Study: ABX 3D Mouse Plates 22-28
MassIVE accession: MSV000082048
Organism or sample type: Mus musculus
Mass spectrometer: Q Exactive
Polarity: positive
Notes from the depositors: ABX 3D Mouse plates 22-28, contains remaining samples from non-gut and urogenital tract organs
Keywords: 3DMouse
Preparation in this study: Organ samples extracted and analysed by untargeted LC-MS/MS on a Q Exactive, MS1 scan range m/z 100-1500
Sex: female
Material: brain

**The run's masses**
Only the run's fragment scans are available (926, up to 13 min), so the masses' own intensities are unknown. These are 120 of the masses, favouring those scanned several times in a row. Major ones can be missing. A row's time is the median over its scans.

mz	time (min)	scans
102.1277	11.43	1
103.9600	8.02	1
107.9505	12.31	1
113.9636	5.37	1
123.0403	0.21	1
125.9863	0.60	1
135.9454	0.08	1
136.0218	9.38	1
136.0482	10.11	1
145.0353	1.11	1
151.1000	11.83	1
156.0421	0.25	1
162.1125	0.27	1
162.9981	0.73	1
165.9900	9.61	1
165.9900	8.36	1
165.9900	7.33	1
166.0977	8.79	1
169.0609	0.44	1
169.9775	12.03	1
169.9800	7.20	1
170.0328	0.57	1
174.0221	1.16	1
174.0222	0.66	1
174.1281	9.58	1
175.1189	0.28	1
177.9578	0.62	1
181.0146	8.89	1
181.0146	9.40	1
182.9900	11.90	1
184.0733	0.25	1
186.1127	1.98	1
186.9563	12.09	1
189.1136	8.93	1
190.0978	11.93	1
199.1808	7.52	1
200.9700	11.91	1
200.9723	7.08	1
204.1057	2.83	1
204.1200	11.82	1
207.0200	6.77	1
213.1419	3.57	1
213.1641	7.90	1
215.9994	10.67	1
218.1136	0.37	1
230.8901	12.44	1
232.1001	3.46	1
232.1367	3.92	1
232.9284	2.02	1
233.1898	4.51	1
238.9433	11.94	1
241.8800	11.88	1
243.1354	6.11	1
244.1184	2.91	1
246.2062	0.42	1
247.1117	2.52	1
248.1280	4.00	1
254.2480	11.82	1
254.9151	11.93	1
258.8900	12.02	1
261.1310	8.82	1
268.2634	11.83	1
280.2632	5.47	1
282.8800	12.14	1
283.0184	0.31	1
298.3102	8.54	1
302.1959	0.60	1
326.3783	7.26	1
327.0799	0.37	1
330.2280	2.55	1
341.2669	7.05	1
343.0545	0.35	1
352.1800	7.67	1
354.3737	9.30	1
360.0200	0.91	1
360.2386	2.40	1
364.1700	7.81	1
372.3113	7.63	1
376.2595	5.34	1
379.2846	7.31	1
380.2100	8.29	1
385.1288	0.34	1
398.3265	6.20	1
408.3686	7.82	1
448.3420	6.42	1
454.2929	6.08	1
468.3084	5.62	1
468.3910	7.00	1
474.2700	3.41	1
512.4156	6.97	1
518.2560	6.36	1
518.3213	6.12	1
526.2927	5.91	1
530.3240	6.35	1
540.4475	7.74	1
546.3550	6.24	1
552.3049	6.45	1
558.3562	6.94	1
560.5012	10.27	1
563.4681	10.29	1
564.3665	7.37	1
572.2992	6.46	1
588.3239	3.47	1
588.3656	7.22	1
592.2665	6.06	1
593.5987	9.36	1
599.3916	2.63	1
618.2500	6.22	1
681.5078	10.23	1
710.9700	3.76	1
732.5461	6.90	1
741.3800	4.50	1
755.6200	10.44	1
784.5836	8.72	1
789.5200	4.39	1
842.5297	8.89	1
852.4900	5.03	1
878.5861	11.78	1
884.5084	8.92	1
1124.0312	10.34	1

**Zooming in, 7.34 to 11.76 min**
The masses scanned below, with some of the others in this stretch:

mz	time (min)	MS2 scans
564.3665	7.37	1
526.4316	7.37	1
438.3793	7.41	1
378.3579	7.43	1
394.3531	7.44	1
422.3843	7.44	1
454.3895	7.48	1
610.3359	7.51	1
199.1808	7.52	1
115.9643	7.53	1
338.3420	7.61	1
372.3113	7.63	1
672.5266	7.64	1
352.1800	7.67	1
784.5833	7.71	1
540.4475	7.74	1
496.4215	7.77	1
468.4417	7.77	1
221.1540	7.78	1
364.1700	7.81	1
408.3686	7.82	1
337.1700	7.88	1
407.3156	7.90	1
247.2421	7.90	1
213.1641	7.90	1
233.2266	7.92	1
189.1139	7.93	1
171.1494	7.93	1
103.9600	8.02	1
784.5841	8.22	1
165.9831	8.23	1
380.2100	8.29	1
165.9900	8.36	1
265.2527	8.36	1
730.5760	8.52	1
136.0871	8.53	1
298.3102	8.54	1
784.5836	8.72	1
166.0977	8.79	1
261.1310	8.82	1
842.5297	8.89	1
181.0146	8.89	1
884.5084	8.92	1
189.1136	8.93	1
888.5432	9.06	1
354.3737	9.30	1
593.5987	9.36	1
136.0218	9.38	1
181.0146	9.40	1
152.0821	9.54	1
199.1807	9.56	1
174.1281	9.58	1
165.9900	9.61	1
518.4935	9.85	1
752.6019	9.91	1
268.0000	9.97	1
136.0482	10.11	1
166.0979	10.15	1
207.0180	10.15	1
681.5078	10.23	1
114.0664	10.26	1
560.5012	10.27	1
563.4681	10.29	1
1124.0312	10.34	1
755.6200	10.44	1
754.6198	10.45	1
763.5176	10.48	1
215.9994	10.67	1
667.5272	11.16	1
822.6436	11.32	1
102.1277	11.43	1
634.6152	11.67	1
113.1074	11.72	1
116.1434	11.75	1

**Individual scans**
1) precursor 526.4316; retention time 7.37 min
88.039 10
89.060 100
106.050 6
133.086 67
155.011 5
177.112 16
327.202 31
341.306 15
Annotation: C27H60NO8+; most likely C27H56O8 as [M+NH4]+. No structure assigned. Likely class: Organooxygen compounds.
Ranked candidates for C27H56O8 [M+NH4]+:
  0.19 CCCCCCCCCCCCCOCCOCCOCCOCCOCCOCCOCCO
  0.10 CCCCCCCCCCCC(C)OCCOCCOCCOCCOCCOCCOCCO (in silico)
  0.71 none of these
Peak formulas, by exact mass:
  327.202: C14H31O8+

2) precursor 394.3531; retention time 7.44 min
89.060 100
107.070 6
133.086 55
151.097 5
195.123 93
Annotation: C21H48NO5+; most likely C21H44O5 as [M+NH4]+. No structure assigned.
Ranked candidates for C21H44O5 [M+NH4]+:
  0.13 2-[2-[2-(2-tridecoxyethoxy)ethoxy]ethoxy]ethanol, CCCCCCCCCCCCCOCCOCCOCCOCCO
  0.06 2-[2-[2-(2-tridecan-7-yloxyethoxy)ethoxy]ethoxy]ethanol, CCCCCCC(CCCCCC)OCCOCCOCCOCCO
  0.04 CCCCCCCCCCCC(C)OCCOCCOCCOCCO (in silico)
  0.77 none of these
Peak formulas, by exact mass:
  195.123: C8H19O5+
  151.097: C6H15O4+
  107.070: C4H11O3+

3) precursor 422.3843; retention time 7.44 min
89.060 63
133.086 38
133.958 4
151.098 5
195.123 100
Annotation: C23H52NO5+; most likely C23H48O5 as [M+NH4]+. No structure assigned.
Ranked candidates for C23H48O5 [M+NH4]+:
  0.48 2-[2-[2-(2-pentadecoxyethoxy)ethoxy]ethoxy]ethanol, CCCCCCCCCCCCCCCOCCOCCOCCOCCO
  0.52 none of these
Peak formulas, by exact mass:
  195.123: C8H19O5+

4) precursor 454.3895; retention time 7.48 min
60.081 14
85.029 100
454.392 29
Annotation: Composition C27H52NO4+; not identified further. Likely class: Fatty Acyls.
Peak formulas, by exact mass:
  454.392: C27H52NO4+ precursor
  85.029: C4H5O2+
  60.081: C3H10N+

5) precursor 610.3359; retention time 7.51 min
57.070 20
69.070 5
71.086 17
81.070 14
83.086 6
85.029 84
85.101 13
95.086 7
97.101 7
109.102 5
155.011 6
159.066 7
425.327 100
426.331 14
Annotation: Composition C28H53NO11P+; not identified further. Likely class: Glycerophospholipids.
Peak formulas, by exact mass:
  425.327: C25H45O5+
  159.066: C7H11O4+
  155.011: C3H8O5P+
  109.102: C8H13+
  97.101: C7H13+
  95.086: C7H11+
  85.101: C6H13+
  85.029: C4H5O2+
  83.086: C6H11+
  81.070: C6H9+
  71.086: C5H11+
  69.070: C5H9+
  57.070: C4H9+

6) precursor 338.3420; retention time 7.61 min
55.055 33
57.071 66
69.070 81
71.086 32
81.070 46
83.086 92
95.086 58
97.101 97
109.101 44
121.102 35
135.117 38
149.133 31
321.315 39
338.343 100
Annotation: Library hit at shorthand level: FA 22:1 amide | C22H43NO | [M+H]+. Double-bond position and branching are not determined. (fatty acid amide).
Peak formulas, by exact mass:
  338.343: C22H44NO+ precursor
  149.133: C11H17+
  135.117: C10H15+
  121.102: C9H13+
  109.101: C8H13+
  97.101: C7H13+
  95.086: C7H11+
  83.086: C6H11+
  81.070: C6H9+
  71.086: C5H11+
  69.070: C5H9+
  57.071: C4H9+
  55.055: C4H7+

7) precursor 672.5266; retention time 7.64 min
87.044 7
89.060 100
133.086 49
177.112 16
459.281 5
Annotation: C34H74NO11+; most likely C34H70O11 as [M+NH4]+. No structure assigned.
Ranked candidates for C34H70O11 [M+NH4]+:
  0.28 CCCCCCCCCCCCCCOCCOCCOCCOCCOCCOCCOCCOCCOCCOCCO
  0.05 CCCCCCCCCCCCC(C)OCCOCCOCCOCCOCCOCCOCCOCCOCCOCCO (in silico)
  0.67 none of these
Peak formulas, by exact mass:
  459.281: C20H43O11+
  177.112: C8H17O4+
  133.086: C6H13O3+
  89.060: C4H9O2+
  87.044: C4H7O2+

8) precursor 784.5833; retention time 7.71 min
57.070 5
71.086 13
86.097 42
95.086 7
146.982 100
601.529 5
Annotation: C42H84NNaO8P+; most likely C42H84NO8P as [M+Na]+. No structure assigned. Likely class: Glycerophospholipids.
Peak formulas, by exact mass:
  146.982: C2H5NaO4P+
  95.086: C7H11+
  86.097: C5H12N+
  71.086: C5H11+
  57.070: C4H9+

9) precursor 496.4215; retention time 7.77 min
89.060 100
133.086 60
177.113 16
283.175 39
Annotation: C26H58NO7+; most likely C26H54O7 as [M+NH4]+. No structure assigned. Likely class: Organooxygen compounds.
Peak formulas, by exact mass:
  283.175: C12H27O7+

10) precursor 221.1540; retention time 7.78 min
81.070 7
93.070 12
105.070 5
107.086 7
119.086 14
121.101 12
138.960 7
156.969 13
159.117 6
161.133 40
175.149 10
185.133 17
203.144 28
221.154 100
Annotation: Composition C14H21O2+; not identified further.
Peak formulas, by exact mass:
  221.154: C14H21O2+ precursor
  203.144: C14H19O+ (H2O lost)
  185.133: C14H17+ (2 H2O lost)
  175.149: C13H19+ (CH2O2 lost)
  161.133: C12H17+ (C2H4O2 lost)
  159.117: C12H15+ (C2H6O2 lost)
  121.101: C9H13+
  119.086: C9H11+
  107.086: C8H11+
  105.070: C8H9+
  93.070: C7H9+
  81.070: C6H9+

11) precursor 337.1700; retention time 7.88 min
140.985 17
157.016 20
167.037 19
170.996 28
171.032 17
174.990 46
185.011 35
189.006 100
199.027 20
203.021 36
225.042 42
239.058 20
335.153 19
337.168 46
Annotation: Probably not a sample metabolite as such: nickel adduct ion, NiC15H35O2S+.

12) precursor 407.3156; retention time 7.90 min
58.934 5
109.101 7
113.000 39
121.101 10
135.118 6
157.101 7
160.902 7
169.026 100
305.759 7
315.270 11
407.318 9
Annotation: Composition C25H43O4+; not identified further. This scan alone may not settle the call. Much of the strong signal is not assigned to this ion.

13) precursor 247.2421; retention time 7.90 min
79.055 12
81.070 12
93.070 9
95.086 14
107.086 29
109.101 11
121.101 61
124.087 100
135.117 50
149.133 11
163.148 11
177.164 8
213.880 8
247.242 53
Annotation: Composition C18H31+; not identified further.
Peak formulas, by exact mass:
  247.242: C18H31+ precursor
  177.164: C13H21+ (C5H10 lost)
  163.148: C12H19+ (C6H12 lost)
  149.133: C11H17+ (C7H14 lost)
  135.117: C10H15+
  121.101: C9H13+
  109.101: C8H13+
  107.086: C8H11+
  95.086: C7H11+
  93.070: C7H9+
  81.070: C6H9+
  79.055: C6H7+

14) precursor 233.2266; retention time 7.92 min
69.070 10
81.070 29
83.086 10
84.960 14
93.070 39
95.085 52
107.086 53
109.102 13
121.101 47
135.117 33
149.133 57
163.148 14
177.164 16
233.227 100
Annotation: Composition C17H29+; not identified further.
Peak formulas, by exact mass:
  233.227: C17H29+ precursor
  177.164: C13H21+ (C4H8 lost)
  163.148: C12H19+ (C5H10 lost)
  149.133: C11H17+ (C6H12 lost)
  135.117: C10H15+ (C7H14 lost)
  121.101: C9H13+
  109.102: C8H13+
  107.086: C8H11+
  95.085: C7H11+
  93.070: C7H9+
  83.086: C6H11+
  81.070: C6H9+
  69.070: C5H9+

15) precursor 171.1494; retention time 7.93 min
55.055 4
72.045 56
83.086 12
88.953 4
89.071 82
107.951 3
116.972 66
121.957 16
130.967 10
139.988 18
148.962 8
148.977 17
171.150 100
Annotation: C9H19N2O+; most likely C9H18N2O as [M+H]+. No structure assigned.
Ranked candidates for C9H18N2O [M+H]+:
  0.34 3-Cyclohexyl-1,1-dimethylurea, CN(C)C(=O)NC1CCCCC1
  0.04 1-Cyclohexyl-3-ethylurea, CCNC(=O)NC1CCCCC1
  0.62 none of these
Peak formulas, by exact mass:
  171.150: C9H19N2O+ precursor
  89.071: C3H9N2O+ (C6H10 lost)
  83.086: C6H11+ (C3H8N2O lost)
  72.045: C3H6NO+ (C6H13N lost)
  55.055: C4H7+

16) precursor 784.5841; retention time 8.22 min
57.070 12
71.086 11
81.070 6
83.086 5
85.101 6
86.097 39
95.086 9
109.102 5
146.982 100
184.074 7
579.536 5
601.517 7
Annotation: C42H84NO8P, seen as [M+Na]+: PC 34:0. (phosphatidylcholine).
Peak formulas, by exact mass:
  601.517: C37H70NaO4+
  579.536: C37H71O4+
  146.982: C2H5NaO4P+
  109.102: C8H13+
  95.086: C7H11+
  86.097: C5H12N+
  85.101: C6H13+
  83.086: C6H11+
  81.070: C6H9+
  71.086: C5H11+

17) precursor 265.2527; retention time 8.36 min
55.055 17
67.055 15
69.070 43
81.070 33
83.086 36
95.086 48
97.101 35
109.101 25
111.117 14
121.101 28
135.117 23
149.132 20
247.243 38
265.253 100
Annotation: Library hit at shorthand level: FA 18:1 | C18H34O2 | [M+H-H2O]+.
Peak formulas, by exact mass:
  265.253: C18H33O+ precursor
  247.243: C18H31+ (H2O lost)
  149.132: C11H17+
  135.117: C10H15+
  121.101: C9H13+
  111.117: C8H15+
  109.101: C8H13+
  97.101: C7H13+
  95.086: C7H11+
  83.086: C6H11+
  81.070: C6H9+
  69.070: C5H9+
  67.055: C5H7+
  55.055: C4H7+

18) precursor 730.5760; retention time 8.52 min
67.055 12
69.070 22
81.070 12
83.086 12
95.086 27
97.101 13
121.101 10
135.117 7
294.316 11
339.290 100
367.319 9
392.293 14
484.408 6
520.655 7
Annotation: Composition C41H81NO7P+; not identified further. Likely class: Glycerophospholipids.
Peak formulas, by exact mass:
  392.293: C20H43NO4P+
  339.290: C21H39O3+
  294.316: C20H40N+
  135.117: C10H15+
  121.101: C9H13+
  97.101: C7H13+
  95.086: C7H11+
  83.086: C6H11+
  81.070: C6H9+
  69.070: C5H9+
  67.055: C5H7+

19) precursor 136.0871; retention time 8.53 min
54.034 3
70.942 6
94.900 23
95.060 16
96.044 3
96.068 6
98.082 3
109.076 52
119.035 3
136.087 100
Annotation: Composition C7H10N3+; not identified further.
Peak formulas, by exact mass:
  136.087: C7H10N3+ precursor
  109.076: C6H9N2+ (HCN lost)
  95.060: C5H7N2+ (C2H3N lost)
  54.034: C3H4N+ (C4H6N2 lost)

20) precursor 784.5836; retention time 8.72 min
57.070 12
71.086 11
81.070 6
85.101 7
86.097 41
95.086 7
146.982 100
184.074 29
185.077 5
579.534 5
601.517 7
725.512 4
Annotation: Tentative: PC 34:0 (C42H84NO8P, [M+Na]+). Belongs to phosphatidylcholine.
Peak formulas, by exact mass:
  725.512: C39H75NaO8P+ (C3H9N lost)
  601.517: C37H70NaO4+
  146.982: C2H5NaO4P+
  95.086: C7H11+
  86.097: C5H12N+
  85.101: C6H13+
  81.070: C6H9+
  71.086: C5H11+

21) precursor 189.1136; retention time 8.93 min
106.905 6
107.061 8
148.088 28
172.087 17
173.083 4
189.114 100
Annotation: Composition C10H13N4+; not identified further.
Peak formulas, by exact mass:
  189.114: C10H13N4+ precursor
  173.083: C9H9N4+ (CH4 lost)
  172.087: C10H10N3+ (NH3 lost)
  148.088: C8H10N3+ (C2H3N lost)
  107.061: C6H7N2+ (C4H6N2 lost)

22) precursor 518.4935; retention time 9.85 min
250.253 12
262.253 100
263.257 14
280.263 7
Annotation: C34H64NO2+; most likely C34H65NO3 as [M+H-H2O]+. No structure assigned. Likely class: Sphingolipids.
Peak formulas, by exact mass:
  280.263: C18H34NO+
  262.253: C18H32N+
  250.253: C17H32N+

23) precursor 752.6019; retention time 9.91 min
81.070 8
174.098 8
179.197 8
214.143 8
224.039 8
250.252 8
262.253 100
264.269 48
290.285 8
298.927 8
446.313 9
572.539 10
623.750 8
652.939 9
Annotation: Lipid: HexCer 38:3;O2 (C44H81NO8, [M+H]+).
Peak formulas, by exact mass:
  572.539: C38H70NO2+
  446.313: C23H44NO7+
  290.285: C20H36N+
  264.269: C18H34N+
  262.253: C18H32N+
  81.070: C6H9+

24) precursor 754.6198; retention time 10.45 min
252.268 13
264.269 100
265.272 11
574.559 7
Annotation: Lipid: HexCer 18:1;O2/20:1 (C44H83NO8, [M+H]+).
Peak formulas, by exact mass:
  574.559: C38H72NO2+
  264.269: C18H34N+
  252.268: C17H34N+

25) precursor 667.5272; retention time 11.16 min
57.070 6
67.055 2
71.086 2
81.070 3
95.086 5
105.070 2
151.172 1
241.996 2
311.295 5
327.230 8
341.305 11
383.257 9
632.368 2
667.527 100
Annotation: C41H72NaO5+; most likely C41H72O5 as [M+Na]+. No structure assigned.
Peak formulas, by exact mass:
  667.527: C41H72NaO5+ precursor
  383.257: C23H36NaO3+
  341.305: C21H41O3+
  327.230: C20H32NaO2+
  311.295: C20H39O2+
  105.070: C8H9+
  95.086: C7H11+
  81.070: C6H9+
  71.086: C5H11+
  67.055: C5H7+
  57.070: C4H9+

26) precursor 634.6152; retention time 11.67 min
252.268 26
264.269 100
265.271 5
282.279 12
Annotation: Level 3: Cer 18:1;O2/23:1 | C41H79NO3 | [M+H]+.
Peak formulas, by exact mass:
  282.279: C18H36NO+
  264.269: C18H34N+
  252.268: C17H34N+

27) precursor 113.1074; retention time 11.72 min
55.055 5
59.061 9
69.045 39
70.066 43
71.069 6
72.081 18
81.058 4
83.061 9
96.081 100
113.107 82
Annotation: C6H13N2+; most likely C6H12N2 as [M+H]+. No structure assigned.
Ranked candidates for C6H12N2 [M+H]+:
  0.06 2,4,5-trimethyl-2,3-dihydro-1H-imidazole, CC1=C(C)NC(C)N1
  0.06 5,6-dimethyl-1,2,3,6-tetrahydropyrazine, CC1=NCCNC1C
  0.88 none of these
Peak formulas, by exact mass:
  113.107: C6H13N2+ precursor
  96.081: C6H10N+ (NH3 lost)
  83.061: C4H7N2+ (C2H6 lost)
  72.081: C4H10N+ (C2H3N lost)
  70.066: C4H8N+ (C2H5N lost)
  69.045: C3H5N2+ (C3H8 lost)
  59.061: C2H7N2+ (C4H6 lost)
  55.055: C4H7+ (C2H6N2 lost)

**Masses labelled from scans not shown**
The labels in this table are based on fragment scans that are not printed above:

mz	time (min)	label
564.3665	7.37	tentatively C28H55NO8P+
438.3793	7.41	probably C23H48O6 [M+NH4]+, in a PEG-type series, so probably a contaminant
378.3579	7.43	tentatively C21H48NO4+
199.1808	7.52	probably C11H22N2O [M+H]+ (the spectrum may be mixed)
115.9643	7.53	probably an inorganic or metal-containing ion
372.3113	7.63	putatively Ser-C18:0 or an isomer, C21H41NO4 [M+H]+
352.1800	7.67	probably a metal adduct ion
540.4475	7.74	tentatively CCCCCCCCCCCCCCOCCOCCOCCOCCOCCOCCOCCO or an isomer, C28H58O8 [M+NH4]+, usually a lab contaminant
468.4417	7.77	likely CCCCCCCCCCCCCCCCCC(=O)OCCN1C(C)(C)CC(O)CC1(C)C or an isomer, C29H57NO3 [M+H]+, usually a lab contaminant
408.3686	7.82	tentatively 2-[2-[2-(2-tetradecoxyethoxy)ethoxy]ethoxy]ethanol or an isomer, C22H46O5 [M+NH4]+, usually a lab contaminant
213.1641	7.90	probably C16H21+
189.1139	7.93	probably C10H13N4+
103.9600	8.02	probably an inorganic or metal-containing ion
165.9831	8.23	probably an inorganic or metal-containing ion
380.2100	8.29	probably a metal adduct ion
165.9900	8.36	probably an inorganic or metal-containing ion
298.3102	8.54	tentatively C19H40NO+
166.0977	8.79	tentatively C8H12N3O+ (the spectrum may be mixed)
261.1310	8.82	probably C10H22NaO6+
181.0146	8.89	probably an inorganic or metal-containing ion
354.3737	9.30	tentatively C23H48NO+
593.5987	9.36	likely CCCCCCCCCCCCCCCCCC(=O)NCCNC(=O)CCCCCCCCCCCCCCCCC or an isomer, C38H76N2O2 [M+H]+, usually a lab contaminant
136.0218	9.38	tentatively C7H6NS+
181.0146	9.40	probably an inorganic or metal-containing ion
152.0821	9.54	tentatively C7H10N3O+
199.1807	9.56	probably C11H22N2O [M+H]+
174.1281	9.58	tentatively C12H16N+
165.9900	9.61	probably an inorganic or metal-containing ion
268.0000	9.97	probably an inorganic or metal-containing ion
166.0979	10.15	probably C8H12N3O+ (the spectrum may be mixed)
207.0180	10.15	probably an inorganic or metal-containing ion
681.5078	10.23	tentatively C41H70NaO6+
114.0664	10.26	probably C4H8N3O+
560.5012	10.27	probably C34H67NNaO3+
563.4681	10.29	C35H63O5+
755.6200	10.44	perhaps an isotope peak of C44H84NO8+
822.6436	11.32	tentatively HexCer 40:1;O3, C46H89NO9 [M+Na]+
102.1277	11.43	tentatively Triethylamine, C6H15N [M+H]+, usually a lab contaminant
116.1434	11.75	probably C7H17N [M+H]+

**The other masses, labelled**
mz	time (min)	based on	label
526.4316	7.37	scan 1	probably C27H56O8 [M+NH4]+, in a PEG-type series, so probably a contaminant
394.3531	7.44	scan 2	probably C21H44O5 [M+NH4]+, in a PEG-type series, so probably a contaminant
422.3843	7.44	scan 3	probably C23H48O5 [M+NH4]+
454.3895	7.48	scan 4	C27H52NO4+
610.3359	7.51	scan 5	C28H53NO11P+
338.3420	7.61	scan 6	putatively FA 22:1 amide, C22H43NO [M+H]+, usually a lab contaminant
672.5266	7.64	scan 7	probably C34H70O11 [M+NH4]+, in a PEG-type series, so probably a contaminant
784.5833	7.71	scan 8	probably C42H84NO8P [M+Na]+
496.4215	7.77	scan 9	probably C26H54O7 [M+NH4]+, in a PEG-type series, so probably a contaminant
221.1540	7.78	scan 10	C14H21O2+
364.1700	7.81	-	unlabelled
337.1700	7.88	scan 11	probably a nickel adduct ion
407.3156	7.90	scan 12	probably C25H43O4+ (the spectrum may be mixed)
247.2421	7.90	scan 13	C18H31+
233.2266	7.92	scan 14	C17H29+
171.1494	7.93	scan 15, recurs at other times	probably C9H18N2O [M+H]+ (perhaps background, or a peak's tail)
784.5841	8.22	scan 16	putatively PC 34:0, C42H84NO8P [M+Na]+
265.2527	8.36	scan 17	putatively FA 18:1, C18H34O2 [M+H-H2O]+
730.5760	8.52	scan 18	C41H81NO7P+
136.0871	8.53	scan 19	C7H10N3+
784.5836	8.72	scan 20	tentatively PC 34:0 or an isomer, C42H84NO8P [M+Na]+
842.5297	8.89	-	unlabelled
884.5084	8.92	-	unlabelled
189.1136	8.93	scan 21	C10H13N4+
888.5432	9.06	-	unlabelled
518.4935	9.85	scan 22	probably C34H65NO3 [M+H-H2O]+
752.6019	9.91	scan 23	HexCer 38:3;O2, C44H81NO8 [M+H]+
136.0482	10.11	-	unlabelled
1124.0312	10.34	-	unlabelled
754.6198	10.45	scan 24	HexCer 18:1;O2/20:1, C44H83NO8 [M+H]+
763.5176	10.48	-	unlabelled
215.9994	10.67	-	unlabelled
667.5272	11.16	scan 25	probably C41H72O5 [M+Na]+
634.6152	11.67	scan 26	Cer 18:1;O2/23:1, C41H79NO3 [M+H]+
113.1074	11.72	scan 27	probably C6H12N2 [M+H]+